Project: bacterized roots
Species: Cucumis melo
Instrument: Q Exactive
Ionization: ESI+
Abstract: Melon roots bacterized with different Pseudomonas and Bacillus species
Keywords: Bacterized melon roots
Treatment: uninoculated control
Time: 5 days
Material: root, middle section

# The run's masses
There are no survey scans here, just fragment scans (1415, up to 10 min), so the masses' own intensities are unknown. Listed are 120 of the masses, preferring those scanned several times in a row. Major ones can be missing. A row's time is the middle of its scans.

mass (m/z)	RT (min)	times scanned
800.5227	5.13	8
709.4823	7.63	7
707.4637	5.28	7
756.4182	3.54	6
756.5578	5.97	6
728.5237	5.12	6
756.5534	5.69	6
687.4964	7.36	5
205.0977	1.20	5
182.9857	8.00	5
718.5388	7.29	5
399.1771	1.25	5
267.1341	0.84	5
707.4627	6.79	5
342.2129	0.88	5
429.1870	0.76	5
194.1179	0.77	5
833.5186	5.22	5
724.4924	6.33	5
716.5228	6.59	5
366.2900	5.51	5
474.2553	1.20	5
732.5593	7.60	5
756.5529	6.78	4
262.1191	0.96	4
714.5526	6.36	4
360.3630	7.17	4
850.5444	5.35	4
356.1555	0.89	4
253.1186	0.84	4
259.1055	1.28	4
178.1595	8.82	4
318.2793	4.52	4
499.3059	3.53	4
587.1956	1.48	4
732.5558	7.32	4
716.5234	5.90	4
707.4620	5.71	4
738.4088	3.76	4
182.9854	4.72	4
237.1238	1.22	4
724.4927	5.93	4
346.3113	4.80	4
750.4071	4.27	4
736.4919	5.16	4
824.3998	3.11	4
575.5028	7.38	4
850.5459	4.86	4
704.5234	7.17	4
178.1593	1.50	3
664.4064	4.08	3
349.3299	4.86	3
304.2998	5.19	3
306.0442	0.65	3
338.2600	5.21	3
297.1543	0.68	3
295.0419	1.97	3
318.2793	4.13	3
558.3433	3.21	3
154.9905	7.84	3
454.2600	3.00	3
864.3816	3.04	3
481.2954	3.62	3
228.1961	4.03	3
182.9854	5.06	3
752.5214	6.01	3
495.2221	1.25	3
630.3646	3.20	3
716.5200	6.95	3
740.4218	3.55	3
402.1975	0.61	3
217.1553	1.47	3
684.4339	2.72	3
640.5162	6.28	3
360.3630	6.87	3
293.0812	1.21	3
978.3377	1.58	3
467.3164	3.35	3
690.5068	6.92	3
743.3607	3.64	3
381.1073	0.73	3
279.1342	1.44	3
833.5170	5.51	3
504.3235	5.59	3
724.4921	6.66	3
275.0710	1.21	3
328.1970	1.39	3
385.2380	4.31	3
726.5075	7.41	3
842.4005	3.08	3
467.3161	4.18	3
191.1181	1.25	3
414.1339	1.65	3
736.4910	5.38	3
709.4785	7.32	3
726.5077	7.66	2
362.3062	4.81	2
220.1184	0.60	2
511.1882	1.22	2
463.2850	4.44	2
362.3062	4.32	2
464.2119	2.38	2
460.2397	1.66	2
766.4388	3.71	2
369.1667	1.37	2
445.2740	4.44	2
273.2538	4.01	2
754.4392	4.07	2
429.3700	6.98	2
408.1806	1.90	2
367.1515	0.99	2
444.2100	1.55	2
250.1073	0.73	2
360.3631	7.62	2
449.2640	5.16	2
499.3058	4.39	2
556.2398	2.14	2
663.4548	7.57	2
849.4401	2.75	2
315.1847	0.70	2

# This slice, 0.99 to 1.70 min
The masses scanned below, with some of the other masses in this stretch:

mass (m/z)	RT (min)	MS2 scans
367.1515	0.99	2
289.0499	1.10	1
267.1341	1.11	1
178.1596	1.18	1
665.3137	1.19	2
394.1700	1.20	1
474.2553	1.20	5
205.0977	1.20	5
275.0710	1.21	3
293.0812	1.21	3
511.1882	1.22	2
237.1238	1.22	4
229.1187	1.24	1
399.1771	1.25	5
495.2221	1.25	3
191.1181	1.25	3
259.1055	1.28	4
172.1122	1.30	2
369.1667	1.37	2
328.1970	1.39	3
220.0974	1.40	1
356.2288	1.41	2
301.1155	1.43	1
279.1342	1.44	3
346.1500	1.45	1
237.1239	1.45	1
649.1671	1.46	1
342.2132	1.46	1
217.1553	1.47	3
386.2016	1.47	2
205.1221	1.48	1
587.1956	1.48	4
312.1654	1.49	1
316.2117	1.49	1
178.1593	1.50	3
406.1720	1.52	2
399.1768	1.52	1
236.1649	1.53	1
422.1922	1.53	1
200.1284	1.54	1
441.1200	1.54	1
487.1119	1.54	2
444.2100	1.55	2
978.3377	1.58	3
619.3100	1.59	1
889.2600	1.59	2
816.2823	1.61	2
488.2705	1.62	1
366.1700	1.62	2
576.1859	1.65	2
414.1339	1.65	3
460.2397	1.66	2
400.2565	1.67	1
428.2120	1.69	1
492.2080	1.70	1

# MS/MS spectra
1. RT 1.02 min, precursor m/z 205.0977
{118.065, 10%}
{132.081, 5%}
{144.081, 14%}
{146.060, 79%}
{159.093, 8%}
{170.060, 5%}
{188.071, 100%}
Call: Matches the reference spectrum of Tryptophan. Formula C11H12N2O2, ion [M+H]+, structure NC(Cc1c[nH]c2ccccc12)C(=O)O. Could also be O=C(O)CNCc1c[nH]c2ccccc12.
Annotated peaks:
118.065 C8H8N+ (C3H5NO2 lost)
132.081 C9H10N+ (C2H3NO2 lost)
144.081 C10H10N+ (CH3NO2 lost)
146.060 C9H8NO+ (C2H5NO lost)
159.093 C10H11N2+ (CH2O2 lost)
170.060 C11H8NO+ (H2O + NH3 lost)
188.071 C11H10NO2+ (NH3 lost)

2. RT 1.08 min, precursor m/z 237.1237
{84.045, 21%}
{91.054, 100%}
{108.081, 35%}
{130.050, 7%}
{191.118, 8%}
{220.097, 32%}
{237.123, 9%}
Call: Likely formula C12H16N2O3 ([M+H]+, ion C12H17N2O3+). Confidence 0.99.
Annotated peaks:
84.045 C4H6NO+
91.054 C7H7+
108.081 C7H10N+
130.050 C5H8NO3+
191.118 C11H15N2O+ (CH2O2 lost)
220.097 C12H14NO3+ (NH3 lost)
237.123 C12H17N2O3+ (precursor)
Structure candidates for C12H16N2O3 [M+H]+, most likely first:
2-amino-5-(benzylamino)-5-oxopentanoic acid, NC(CCC(=O)NCc1ccccc1)C(=O)O (in silico): 0.22
none of these: 0.78

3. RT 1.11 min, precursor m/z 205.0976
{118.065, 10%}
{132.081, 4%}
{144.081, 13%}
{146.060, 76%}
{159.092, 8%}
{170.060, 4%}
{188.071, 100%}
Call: C11H12N2O2, seen as [M+H]+. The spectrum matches Tryptophan, c1(CC(N)C(=O)O)c[nH]c2ccccc12 (MSI level 2). Could also be O=C(O)CNCc1c[nH]c2ccccc12.
Annotated peaks:
118.065 C8H8N+ (C3H5NO2 lost)
132.081 C9H10N+ (C2H3NO2 lost)
144.081 C10H10N+ (CH3NO2 lost)
146.060 C9H8NO+ (C2H5NO lost)
159.092 C10H11N2+ (CH2O2 lost)
170.060 C11H8NO+ (H2O + NH3 lost)
188.071 C11H10NO2+ (NH3 lost)

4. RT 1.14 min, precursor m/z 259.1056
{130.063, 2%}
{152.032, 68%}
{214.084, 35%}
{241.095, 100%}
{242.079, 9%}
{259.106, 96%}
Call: Elutes with scan 2, and the two masses fit one molecule, C12H16N2O3, as [M+H]+ there and [M+Na]+ here. So this ion is probably C12H16N2NaO3+.
Annotated peaks:
152.032 C5H7NNaO3+
214.084 C11H13NNaO2+ (CH3NO lost)
241.095 C12H14N2NaO2+ (H2O lost)
242.079 C12H13NNaO3+ (NH3 lost)
259.106 C12H16N2NaO3+ (precursor)
Structure candidates for C12H16N2O3 [M+Na]+, most likely first:
2-amino-5-(benzylamino)-5-oxopentanoic acid, NC(CCC(=O)NCc1ccccc1)C(=O)O (in silico): 0.13
2-amino-5-(4-methylanilino)-5-oxopentanoic acid, Cc1ccc(NC(=O)CCC(N)C(=O)O)cc1: 0.12
none of these: 0.75

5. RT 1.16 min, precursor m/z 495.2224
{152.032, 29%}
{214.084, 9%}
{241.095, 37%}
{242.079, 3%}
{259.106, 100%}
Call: Appears at about the same time as scan 2, and the two masses fit one molecule, C12H16N2O3, as [M+H]+ there and [2M+Na]+ here. So this ion is probably C24H32N4NaO6+.
Annotated peaks:
152.032 C5H7NNaO3+
214.084 C11H13NNaO2+
241.095 C12H14N2NaO2+
259.106 C12H16N2NaO3+

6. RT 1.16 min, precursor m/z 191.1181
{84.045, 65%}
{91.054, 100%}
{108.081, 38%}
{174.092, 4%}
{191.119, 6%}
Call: Likely formula C11H14N2O ([M+H]+, ion C11H15N2O+). Confidence 0.98.
Annotated peaks:
84.045 C4H6NO+
91.054 C7H7+
108.081 C7H10N+ (C4H5NO lost)
174.092 C11H12NO+ (NH3 lost)
191.119 C11H15N2O+ (precursor)

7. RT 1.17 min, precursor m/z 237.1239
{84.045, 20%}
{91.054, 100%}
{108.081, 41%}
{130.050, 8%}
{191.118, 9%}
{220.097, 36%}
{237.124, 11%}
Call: The ion is C12H17N2O3+. Confidence 1.00.
Annotated peaks:
84.045 C4H6NO+
91.054 C7H7+
108.081 C7H10N+
130.050 C5H8NO3+
191.118 C11H15N2O+ (CH2O2 lost)
220.097 C12H14NO3+ (NH3 lost)
237.124 C12H17N2O3+ (precursor)

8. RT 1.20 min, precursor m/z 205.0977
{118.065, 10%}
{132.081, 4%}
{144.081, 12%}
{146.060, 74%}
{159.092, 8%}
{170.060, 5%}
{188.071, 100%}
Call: Putatively Tryptophan (C11H12N2O2, [M+H]+): NC(Cc1c[nH]c2ccccc12)C(=O)O The isomer O=C(O)CNCc1c[nH]c2ccccc12 fits about as well.
Annotated peaks:
118.065 C8H8N+ (C3H5NO2 lost)
132.081 C9H10N+ (C2H3NO2 lost)
144.081 C10H10N+ (CH3NO2 lost)
146.060 C9H8NO+ (C2H5NO lost)
159.092 C10H11N2+ (CH2O2 lost)
170.060 C11H8NO+ (H2O + NH3 lost)
188.071 C11H10NO2+ (NH3 lost)

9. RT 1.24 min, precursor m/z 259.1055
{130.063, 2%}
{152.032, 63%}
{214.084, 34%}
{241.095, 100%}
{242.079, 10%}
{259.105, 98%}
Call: Appears at about the same time as scan 2, and together they fit one molecule, C12H16N2O3, as [M+H]+ there and [M+Na]+ here. That would make the ion C12H16N2NaO3+.
Annotated peaks:
152.032 C5H7NNaO3+
214.084 C11H13NNaO2+ (CH3NO lost)
241.095 C12H14N2NaO2+ (H2O lost)
242.079 C12H13NNaO3+ (NH3 lost)
259.105 C12H16N2NaO3+ (precursor)
Structure candidates for C12H16N2O3 [M+Na]+, most likely first:
2-amino-5-(benzylamino)-5-oxopentanoic acid, NC(CCC(=O)NCc1ccccc1)C(=O)O (in silico): 0.13
2-amino-5-(4-methylanilino)-5-oxopentanoic acid, Cc1ccc(NC(=O)CCC(N)C(=O)O)cc1: 0.12
none of these: 0.75

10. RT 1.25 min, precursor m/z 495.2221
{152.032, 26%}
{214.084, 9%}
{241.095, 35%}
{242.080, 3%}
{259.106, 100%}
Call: Appears at about the same time as scan 2, and the two masses fit one molecule, C12H16N2O3, as [M+H]+ there and [2M+Na]+ here. So this ion is probably C24H32N4NaO6+.
Annotated peaks:
152.032 C5H7NNaO3+
214.084 C11H13NNaO2+
241.095 C12H14N2NaO2+
259.106 C12H16N2NaO3+

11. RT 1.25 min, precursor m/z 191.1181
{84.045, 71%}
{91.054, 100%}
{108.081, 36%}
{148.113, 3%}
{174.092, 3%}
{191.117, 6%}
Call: Likely formula C11H14N2O ([M+H]+, ion C11H15N2O+). Confidence 0.98.
Annotated peaks:
84.045 C4H6NO+
91.054 C7H7+
108.081 C7H10N+ (C4H5NO lost)
191.117 C11H15N2O+ (precursor)

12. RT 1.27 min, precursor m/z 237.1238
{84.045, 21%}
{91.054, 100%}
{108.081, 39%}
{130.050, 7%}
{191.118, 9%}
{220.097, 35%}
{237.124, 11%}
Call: The ion is C12H17N2O3+. Confidence 1.00.
Annotated peaks:
84.045 C4H6NO+
91.054 C7H7+
108.081 C7H10N+
130.050 C5H8NO3+
191.118 C11H15N2O+ (CH2O2 lost)
220.097 C12H14NO3+ (NH3 lost)
237.124 C12H17N2O3+ (precursor)

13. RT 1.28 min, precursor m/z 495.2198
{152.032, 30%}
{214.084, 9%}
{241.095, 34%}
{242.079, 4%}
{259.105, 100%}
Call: This mass peaks at the same time as that of scan 2, and the two masses fit one molecule, C12H16N2O3, as [M+H]+ there and [2M+Na]+ here. That would make the ion C24H32N4NaO6+.
Annotated peaks:
152.032 C5H7NNaO3+
214.084 C11H13NNaO2+
241.095 C12H14N2NaO2+
242.079 C12H13NNaO3+
259.105 C12H16N2NaO3+

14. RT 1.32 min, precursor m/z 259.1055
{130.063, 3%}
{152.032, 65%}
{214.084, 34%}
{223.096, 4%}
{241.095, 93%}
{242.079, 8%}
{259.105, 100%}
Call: This mass peaks at the same time as that of scan 2, and together they fit one molecule, C12H16N2O3, as [M+H]+ there and [M+Na]+ here. The ion is then C12H16N2NaO3+.
Annotated peaks:
152.032 C5H7NNaO3+
214.084 C11H13NNaO2+ (CH3NO lost)
241.095 C12H14N2NaO2+ (H2O lost)
242.079 C12H13NNaO3+ (NH3 lost)
259.105 C12H16N2NaO3+ (precursor)
Structure candidates for C12H16N2O3 [M+Na]+, most likely first:
2-amino-5-(benzylamino)-5-oxopentanoic acid, NC(CCC(=O)NCc1ccccc1)C(=O)O (in silico): 0.13
2-amino-5-(4-methylanilino)-5-oxopentanoic acid, Cc1ccc(NC(=O)CCC(N)C(=O)O)cc1: 0.12
none of these: 0.75

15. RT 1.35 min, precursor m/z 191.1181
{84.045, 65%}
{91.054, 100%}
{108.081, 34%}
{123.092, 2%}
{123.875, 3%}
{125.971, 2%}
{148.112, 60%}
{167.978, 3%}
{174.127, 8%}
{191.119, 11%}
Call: Likely formula C11H14N2O ([M+H]+, ion C11H15N2O+). Confidence 0.95.
Annotated peaks:
84.045 C4H6NO+
91.054 C7H7+
108.081 C7H10N+ (C4H5NO lost)
148.112 C10H14N+ (HNCO lost)
191.119 C11H15N2O+ (precursor)

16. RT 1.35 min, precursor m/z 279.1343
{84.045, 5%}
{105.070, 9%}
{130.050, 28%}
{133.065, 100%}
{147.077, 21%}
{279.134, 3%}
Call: Likely formula C14H18N2O4 ([M+H]+, ion C14H19N2O4+). Confidence 0.97.
Annotated peaks:
84.045 C4H6NO+
105.070 C8H9+
130.050 C5H8NO3+
133.065 C9H9O+
147.077 C5H11N2O3+
279.134 C14H19N2O4+ (precursor)
Structure candidates for C14H18N2O4 [M+H]+, most likely first:
NC(=O)CCC(NCC=Cc1ccc(O)cc1)C(=O)O (in silico): 0.08
NC(CCC(=O)NC1CCOc2ccccc21)C(=O)O (in silico): 0.05
none of these: 0.87

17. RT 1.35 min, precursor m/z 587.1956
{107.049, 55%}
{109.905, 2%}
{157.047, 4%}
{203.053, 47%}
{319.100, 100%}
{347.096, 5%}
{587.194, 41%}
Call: Likely formula C24H36O15 ([M+Na]+, ion C24H36NaO15+). Confidence 0.97. Likely class: Fatty Acyls.
Annotated peaks:
107.049 C7H7O+
203.053 C6H12NaO6+
319.100 C11H20NaO9+
587.194 C24H36NaO15+ (precursor)
Structure candidates for C24H36O15 [M+Na]+, most likely first:
CC(C)(OC1OC(CO)C(O)C(O)C1O)C(O)C(=O)OCc1ccc(OC2OC(CO)C(O)C(O)C2O)cc1: 0.45
CC(C)(O)C(OC1OC(CO)C(O)C(O)C1O)C(=O)OCc1ccc(OC2OC(CO)C(O)C(O)C2O)cc1 (in silico): 0.03
none of these: 0.52

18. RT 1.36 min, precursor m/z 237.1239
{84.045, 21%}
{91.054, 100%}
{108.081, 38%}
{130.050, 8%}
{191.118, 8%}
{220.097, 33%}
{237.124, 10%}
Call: Likely formula C12H16N2O3 ([M+H]+, ion C12H17N2O3+). Confidence 0.99.
Annotated peaks:
84.045 C4H6NO+
91.054 C7H7+
108.081 C7H10N+
130.050 C5H8NO3+
191.118 C11H15N2O+ (CH2O2 lost)
220.097 C12H14NO3+ (NH3 lost)
237.124 C12H17N2O3+ (precursor)
Structure candidates for C12H16N2O3 [M+H]+, most likely first:
2-amino-5-(benzylamino)-5-oxopentanoic acid, NC(CCC(=O)NCc1ccccc1)C(=O)O (in silico): 0.22
none of these: 0.78

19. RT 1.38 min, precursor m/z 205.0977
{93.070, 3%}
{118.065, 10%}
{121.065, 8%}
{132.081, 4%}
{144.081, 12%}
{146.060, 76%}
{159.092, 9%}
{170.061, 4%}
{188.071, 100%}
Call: Level 2: Tryptophan | C11H12N2O2 | [M+H]+ | NC(Cc1c[nH]c2ccccc12)C(=O)O Alternative with the same formula: O=C(O)CNCc1c[nH]c2ccccc12.
Annotated peaks:
118.065 C8H8N+ (C3H5NO2 lost)
132.081 C9H10N+ (C2H3NO2 lost)
144.081 C10H10N+ (CH3NO2 lost)
146.060 C9H8NO+ (C2H5NO lost)
159.092 C10H11N2+ (CH2O2 lost)
170.061 C11H8NO+ (H2O + NH3 lost)
188.071 C11H10NO2+ (NH3 lost)

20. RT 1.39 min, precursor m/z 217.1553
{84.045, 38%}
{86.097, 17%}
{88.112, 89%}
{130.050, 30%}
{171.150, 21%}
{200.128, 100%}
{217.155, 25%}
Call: Likely formula C10H20N2O3 ([M+H]+, ion C10H21N2O3+). Confidence 0.99.
Annotated peaks:
84.045 C4H6NO+
86.097 C5H12N+
88.112 C5H14N+
130.050 C5H8NO3+ (C5H13N lost)
171.150 C9H19N2O+ (CH2O2 lost)
200.128 C10H18NO3+ (NH3 lost)
217.155 C10H21N2O3+ (precursor)
Structure candidates for C10H20N2O3 [M+H]+, most likely first:
2-amino-5-oxo-5-(pentylamino)pentanoic acid, CCCCCNC(=O)CCC(N)C(=O)O: 0.17
CC(C)CCNC(=O)CCC(N)C(=O)O (in silico): 0.08
2-amino-5-(2-methylbutylamino)-5-oxopentanoic acid, CCC(C)CNC(=O)CCC(N)C(=O)O (in silico): 0.05
none of these: 0.70

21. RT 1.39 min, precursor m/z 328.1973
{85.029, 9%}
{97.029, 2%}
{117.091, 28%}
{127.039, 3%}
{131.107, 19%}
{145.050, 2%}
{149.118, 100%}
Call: The ion is C13H30NO8+. Confidence 1.00.
Annotated peaks:
85.029 C4H5O2+
117.091 C6H13O2+
131.107 C7H15O2+
149.118 C7H17O3+

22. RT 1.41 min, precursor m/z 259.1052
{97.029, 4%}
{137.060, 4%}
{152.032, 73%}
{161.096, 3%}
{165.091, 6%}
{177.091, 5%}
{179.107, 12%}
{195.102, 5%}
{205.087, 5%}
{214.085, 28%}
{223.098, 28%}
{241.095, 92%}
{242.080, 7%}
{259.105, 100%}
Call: This mass peaks at the same time as that of scan 2, and together they fit one molecule, C12H16N2O3, as [M+H]+ there and [M+Na]+ here. That would make the ion C12H16N2NaO3+.
Annotated peaks:
97.029 C5H5O2+
152.032 C5H7NNaO3+
165.091 C10H13O2+ (C2H3N2NaO lost)
177.091 C11H13O2+ (CH3N2NaO lost)
179.107 C11H15O2+ (CHN2NaO lost)
195.102 C11H15O3+ (CHN2Na lost)
205.087 C12H13O3+ (H3N2Na lost)
214.085 C11H13NNaO2+ (CH3NO lost)
241.095 C12H14N2NaO2+ (H2O lost)
242.080 C12H13NNaO3+ (NH3 lost)
259.105 C12H16N2NaO3+ (precursor)
Structure candidates for C12H16N2O3 [M+Na]+, most likely first:
2-amino-5-(benzylamino)-5-oxopentanoic acid, NC(CCC(=O)NCc1ccccc1)C(=O)O (in silico): 0.13
2-amino-5-(4-methylanilino)-5-oxopentanoic acid, Cc1ccc(NC(=O)CCC(N)C(=O)O)cc1: 0.12
none of these: 0.75

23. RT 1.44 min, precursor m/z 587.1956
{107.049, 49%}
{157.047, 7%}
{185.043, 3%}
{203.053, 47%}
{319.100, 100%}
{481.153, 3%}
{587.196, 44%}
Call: Likely formula C24H36O15 ([M+Na]+, ion C24H36NaO15+). Confidence 0.97.
Annotated peaks:
107.049 C7H7O+
157.047 C5H10NaO4+
203.053 C6H12NaO6+
319.100 C11H20NaO9+
587.196 C24H36NaO15+ (precursor)
Structure candidates for C24H36O15 [M+Na]+, most likely first:
CC(C)(OC1OC(CO)C(O)C(O)C1O)C(O)C(=O)OCc1ccc(OC2OC(CO)C(O)C(O)C2O)cc1: 0.45
CC(C)(O)C(OC1OC(CO)C(O)C(O)C1O)C(=O)OCc1ccc(OC2OC(CO)C(O)C(O)C2O)cc1 (in silico): 0.03
none of these: 0.52

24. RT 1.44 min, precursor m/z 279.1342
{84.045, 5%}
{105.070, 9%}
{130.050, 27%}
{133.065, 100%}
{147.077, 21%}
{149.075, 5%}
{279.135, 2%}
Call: Likely formula C14H18N2O4 ([M+H]+, ion C14H19N2O4+). Confidence 0.98.
Annotated peaks:
84.045 C4H6NO+
105.070 C8H9+
130.050 C5H8NO3+
133.065 C9H9O+
147.077 C5H11N2O3+
279.135 C14H19N2O4+ (precursor)
Structure candidates for C14H18N2O4 [M+H]+, most likely first:
NC(=O)CCC(NCC=Cc1ccc(O)cc1)C(=O)O (in silico): 0.08
NC(CCC(=O)NC1CCOc2ccccc21)C(=O)O (in silico): 0.05
none of these: 0.87

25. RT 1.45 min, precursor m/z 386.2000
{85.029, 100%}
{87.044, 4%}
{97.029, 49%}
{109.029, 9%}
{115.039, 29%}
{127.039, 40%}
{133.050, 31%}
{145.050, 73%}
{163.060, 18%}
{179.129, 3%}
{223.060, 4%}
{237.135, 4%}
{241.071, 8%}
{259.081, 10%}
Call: Candidate ion formulas, none certain: C19H32NO5S+ 0.73. Top candidate: [M+H]+ of C19H31NO5S. Assuming C19H32NO5S+: assigned product ions: 223.060 C11H11O5+, 163.060 C6H11O5+, 145.050 C6H9O4+, 133.050 C5H9O4+, 127.039 C6H7O3+, 115.039 C5H7O3+, 109.029 C6H5O2+, 97.029 C5H5O2+, 85.029 C4H5O2+.

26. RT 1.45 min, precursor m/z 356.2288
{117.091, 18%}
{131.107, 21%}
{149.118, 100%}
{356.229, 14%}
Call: Candidate ion formulas, none certain: C15H34NO8+ 0.77. Top candidate: [M+NH4]+ of C15H30O8. Assuming C15H34NO8+: fragments: 149.118 C7H17O3+, 131.107 C7H15O2+, 117.091 C6H13O2+.

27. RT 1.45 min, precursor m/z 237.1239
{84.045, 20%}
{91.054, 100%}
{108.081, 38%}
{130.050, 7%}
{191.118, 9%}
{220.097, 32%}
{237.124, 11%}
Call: Likely formula C12H16N2O3 ([M+H]+, ion C12H17N2O3+). Confidence 0.99.
Annotated peaks:
84.045 C4H6NO+
91.054 C7H7+
108.081 C7H10N+
130.050 C5H8NO3+
191.118 C11H15N2O+ (CH2O2 lost)
220.097 C12H14NO3+ (NH3 lost)
237.124 C12H17N2O3+ (precursor)
Structure candidates for C12H16N2O3 [M+H]+, most likely first:
2-amino-5-(benzylamino)-5-oxopentanoic acid, NC(CCC(=O)NCc1ccccc1)C(=O)O (in silico): 0.22
none of these: 0.78

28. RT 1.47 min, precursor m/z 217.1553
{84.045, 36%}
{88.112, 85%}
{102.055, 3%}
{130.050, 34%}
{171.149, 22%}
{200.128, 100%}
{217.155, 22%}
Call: Likely formula C10H20N2O3 ([M+H]+, ion C10H21N2O3+). Confidence 1.00. Likely class: Carboxylic acids and derivatives.
Annotated peaks:
84.045 C4H6NO+
88.112 C5H14N+
130.050 C5H8NO3+ (C5H13N lost)
171.149 C9H19N2O+ (CH2O2 lost)
200.128 C10H18NO3+ (NH3 lost)
217.155 C10H21N2O3+ (precursor)
Structure candidates for C10H20N2O3 [M+H]+, most likely first:
2-amino-5-oxo-5-(pentylamino)pentanoic acid, CCCCCNC(=O)CCC(N)C(=O)O: 0.17
CC(C)CCNC(=O)CCC(N)C(=O)O (in silico): 0.08
2-amino-5-(2-methylbutylamino)-5-oxopentanoic acid, CCC(C)CNC(=O)CCC(N)C(=O)O (in silico): 0.05
none of these: 0.70

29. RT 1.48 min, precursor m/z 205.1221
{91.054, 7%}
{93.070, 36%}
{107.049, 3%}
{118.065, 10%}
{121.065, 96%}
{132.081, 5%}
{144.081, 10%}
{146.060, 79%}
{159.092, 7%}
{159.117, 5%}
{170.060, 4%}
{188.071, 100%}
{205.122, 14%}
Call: Ion formula probably C13H17O2+. The call may need more than this one scan. Some main peaks are unassigned, so the spectrum may be mixed.

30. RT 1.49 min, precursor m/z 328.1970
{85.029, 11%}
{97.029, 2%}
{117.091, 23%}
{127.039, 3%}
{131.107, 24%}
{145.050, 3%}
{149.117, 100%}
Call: Likely formula C13H26O8 ([M+NH4]+, ion C13H30NO8+). Confidence 0.99.
Annotated peaks:
85.029 C4H5O2+
117.091 C6H13O2+
131.107 C7H15O2+
149.117 C7H17O3+

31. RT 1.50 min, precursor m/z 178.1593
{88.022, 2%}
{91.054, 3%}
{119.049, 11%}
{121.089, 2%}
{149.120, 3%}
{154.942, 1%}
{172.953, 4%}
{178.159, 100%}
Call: Ion formula probably C12H20N+. A better scan would help confirm this.

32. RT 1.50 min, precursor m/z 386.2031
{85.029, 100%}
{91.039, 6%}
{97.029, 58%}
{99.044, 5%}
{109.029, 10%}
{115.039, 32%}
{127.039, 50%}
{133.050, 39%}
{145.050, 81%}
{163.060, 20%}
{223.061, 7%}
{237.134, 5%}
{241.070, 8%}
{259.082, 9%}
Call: Likely formula C15H28O10 ([M+NH4]+, ion C15H32NO10+). Confidence 1.00.
Annotated peaks:
85.029 C4H5O2+
91.039 C3H7O3+
97.029 C5H5O2+
99.044 C5H7O2+
109.029 C6H5O2+
115.039 C5H7O3+
127.039 C6H7O3+
133.050 C5H9O4+
145.050 C6H9O4+
163.060 C6H11O5+
237.134 C10H21O6+
Structure candidates for C15H28O10 [M+NH4]+, most likely first:
CCCCOC1OC(COC2OCC(O)C(O)C2O)C(O)C(O)C1O (in silico): 0.07
CCC(C)OC1OC(COC2OCC(O)C(O)C2O)C(O)C(O)C1O (in silico): 0.05
CC(C)COC1OC(COC2OCC(O)C(O)C2O)C(O)C(O)C1O (in silico): 0.04
none of these: 0.84

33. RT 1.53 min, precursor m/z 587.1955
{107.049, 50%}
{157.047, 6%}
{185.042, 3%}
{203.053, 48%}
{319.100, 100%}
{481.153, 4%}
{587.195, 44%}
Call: Likely formula C24H36O15 ([M+Na]+, ion C24H36NaO15+). Confidence 0.97.
Annotated peaks:
107.049 C7H7O+
157.047 C5H10NaO4+
203.053 C6H12NaO6+
319.100 C11H20NaO9+
587.195 C24H36NaO15+ (precursor)
Structure candidates for C24H36O15 [M+Na]+, most likely first:
CC(C)(OC1OC(CO)C(O)C(O)C1O)C(O)C(=O)OCc1ccc(OC2OC(CO)C(O)C(O)C2O)cc1: 0.45
CC(C)(O)C(OC1OC(CO)C(O)C(O)C1O)C(=O)OCc1ccc(OC2OC(CO)C(O)C(O)C2O)cc1 (in silico): 0.03
none of these: 0.52

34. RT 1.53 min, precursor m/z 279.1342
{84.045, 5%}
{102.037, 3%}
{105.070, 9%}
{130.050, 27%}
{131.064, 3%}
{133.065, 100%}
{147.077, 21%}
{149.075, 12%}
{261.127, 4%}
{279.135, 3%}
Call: Likely formula C14H18N2O4 ([M+H]+, ion C14H19N2O4+). Confidence 0.98.
Annotated peaks:
84.045 C4H6NO+
105.070 C8H9+
130.050 C5H8NO3+
133.065 C9H9O+
147.077 C5H11N2O3+
279.135 C14H19N2O4+ (precursor)
Structure candidates for C14H18N2O4 [M+H]+, most likely first:
NC(=O)CCC(NCC=Cc1ccc(O)cc1)C(=O)O (in silico): 0.08
NC(CCC(=O)NC1CCOc2ccccc21)C(=O)O (in silico): 0.05
none of these: 0.87

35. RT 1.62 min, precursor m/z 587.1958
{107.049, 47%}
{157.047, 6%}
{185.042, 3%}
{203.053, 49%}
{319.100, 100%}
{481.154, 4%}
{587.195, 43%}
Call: Likely formula C24H36O15 ([M+Na]+, ion C24H36NaO15+). Confidence 0.97.
Annotated peaks:
107.049 C7H7O+
157.047 C5H10NaO4+
203.053 C6H12NaO6+
319.100 C11H20NaO9+
587.195 C24H36NaO15+ (precursor)
Structure candidates for C24H36O15 [M+Na]+, most likely first:
CC(C)(OC1OC(CO)C(O)C(O)C1O)C(O)C(=O)OCc1ccc(OC2OC(CO)C(O)C(O)C2O)cc1: 0.45
CC(C)(O)C(OC1OC(CO)C(O)C(O)C1O)C(=O)OCc1ccc(OC2OC(CO)C(O)C(O)C2O)cc1 (in silico): 0.03
none of these: 0.52

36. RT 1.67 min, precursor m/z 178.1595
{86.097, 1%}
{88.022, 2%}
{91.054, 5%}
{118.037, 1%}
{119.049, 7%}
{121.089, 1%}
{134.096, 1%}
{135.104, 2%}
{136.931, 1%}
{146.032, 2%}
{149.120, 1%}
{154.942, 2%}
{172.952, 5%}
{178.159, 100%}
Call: Ion formula probably C12H20N+. The call may need more than this one scan.

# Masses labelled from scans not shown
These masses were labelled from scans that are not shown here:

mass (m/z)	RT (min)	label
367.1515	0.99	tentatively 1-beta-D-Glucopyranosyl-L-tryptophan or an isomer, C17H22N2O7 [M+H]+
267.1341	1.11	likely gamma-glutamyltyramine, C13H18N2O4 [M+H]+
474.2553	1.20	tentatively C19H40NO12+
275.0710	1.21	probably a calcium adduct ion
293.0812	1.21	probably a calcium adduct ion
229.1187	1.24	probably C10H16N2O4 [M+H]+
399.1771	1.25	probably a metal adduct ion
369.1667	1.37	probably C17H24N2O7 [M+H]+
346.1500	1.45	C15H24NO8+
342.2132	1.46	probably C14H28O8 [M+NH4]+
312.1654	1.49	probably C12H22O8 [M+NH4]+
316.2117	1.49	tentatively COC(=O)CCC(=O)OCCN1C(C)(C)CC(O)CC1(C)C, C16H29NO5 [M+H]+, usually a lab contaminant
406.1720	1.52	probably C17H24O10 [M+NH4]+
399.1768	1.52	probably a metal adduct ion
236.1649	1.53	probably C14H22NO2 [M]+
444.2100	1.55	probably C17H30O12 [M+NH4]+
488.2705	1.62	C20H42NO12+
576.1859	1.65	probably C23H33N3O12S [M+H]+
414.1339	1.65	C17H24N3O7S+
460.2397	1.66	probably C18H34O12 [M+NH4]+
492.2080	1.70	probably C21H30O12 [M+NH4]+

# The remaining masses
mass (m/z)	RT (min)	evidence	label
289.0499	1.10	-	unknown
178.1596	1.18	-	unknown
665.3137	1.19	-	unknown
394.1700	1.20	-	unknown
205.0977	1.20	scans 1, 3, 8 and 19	putatively Tryptophan or an isomer, C11H12N2O2 [M+H]+
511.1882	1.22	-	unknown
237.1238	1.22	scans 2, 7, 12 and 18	probably C12H16N2O3 [M+H]+
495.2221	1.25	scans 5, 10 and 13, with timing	probably [2M+Na]+ of the molecule that gives 237.1238 (C12H16N2O3)
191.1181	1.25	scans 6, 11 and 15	probably C11H14N2O [M+H]+
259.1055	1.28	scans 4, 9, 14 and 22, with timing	probably [M+Na]+ of the molecule that gives 237.1238 (C12H16N2O3)
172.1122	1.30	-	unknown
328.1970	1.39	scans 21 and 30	probably C13H26O8 [M+NH4]+
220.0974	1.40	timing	probably [M+H-NH3]+ of the molecule that gives 237.1239 (C12H16N2O3)
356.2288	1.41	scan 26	unknown
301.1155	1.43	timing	probably [M+Na]+ of the molecule that gives 279.1342 (C14H18N2O4)
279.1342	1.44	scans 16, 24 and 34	probably C14H18N2O4 [M+H]+
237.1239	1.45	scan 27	probably C12H16N2O3 [M+H]+
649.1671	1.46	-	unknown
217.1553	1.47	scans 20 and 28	probably C10H20N2O3 [M+H]+
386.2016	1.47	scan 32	probably C15H28O10 [M+NH4]+
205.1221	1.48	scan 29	tentatively C13H17O2+ (the spectrum may be mixed)
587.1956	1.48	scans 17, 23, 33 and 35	probably C24H36O15 [M+Na]+
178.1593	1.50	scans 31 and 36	tentatively C12H20N+
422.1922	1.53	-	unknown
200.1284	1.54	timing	probably [M+H-NH3]+ of the molecule that gives 217.1553 (C10H20N2O3)
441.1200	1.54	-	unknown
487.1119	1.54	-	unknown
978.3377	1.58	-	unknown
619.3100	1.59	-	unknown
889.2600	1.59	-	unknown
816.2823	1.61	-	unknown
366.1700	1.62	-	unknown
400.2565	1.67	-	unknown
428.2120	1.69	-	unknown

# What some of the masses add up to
- At 1.22 min, 3 masses probably come from one molecule, C12H16N2O3: 237.1238 [M+H]+, 259.1055 [M+Na]+ and 495.2221 [2M+Na]+.
- At 1.44 min, 2 masses probably come from one molecule, C14H18N2O4: 279.1342 [M+H]+ and 301.1155 [M+Na]+.
- At 1.45 min, 2 masses probably come from one molecule, C12H16N2O3: 237.1239 [M+H]+ and 220.0974 [M+H-NH3]+.
- At 1.47 min, 2 masses probably come from one molecule, C10H20N2O3: 217.1553 [M+H]+ and 200.1284 [M+H-NH3]+.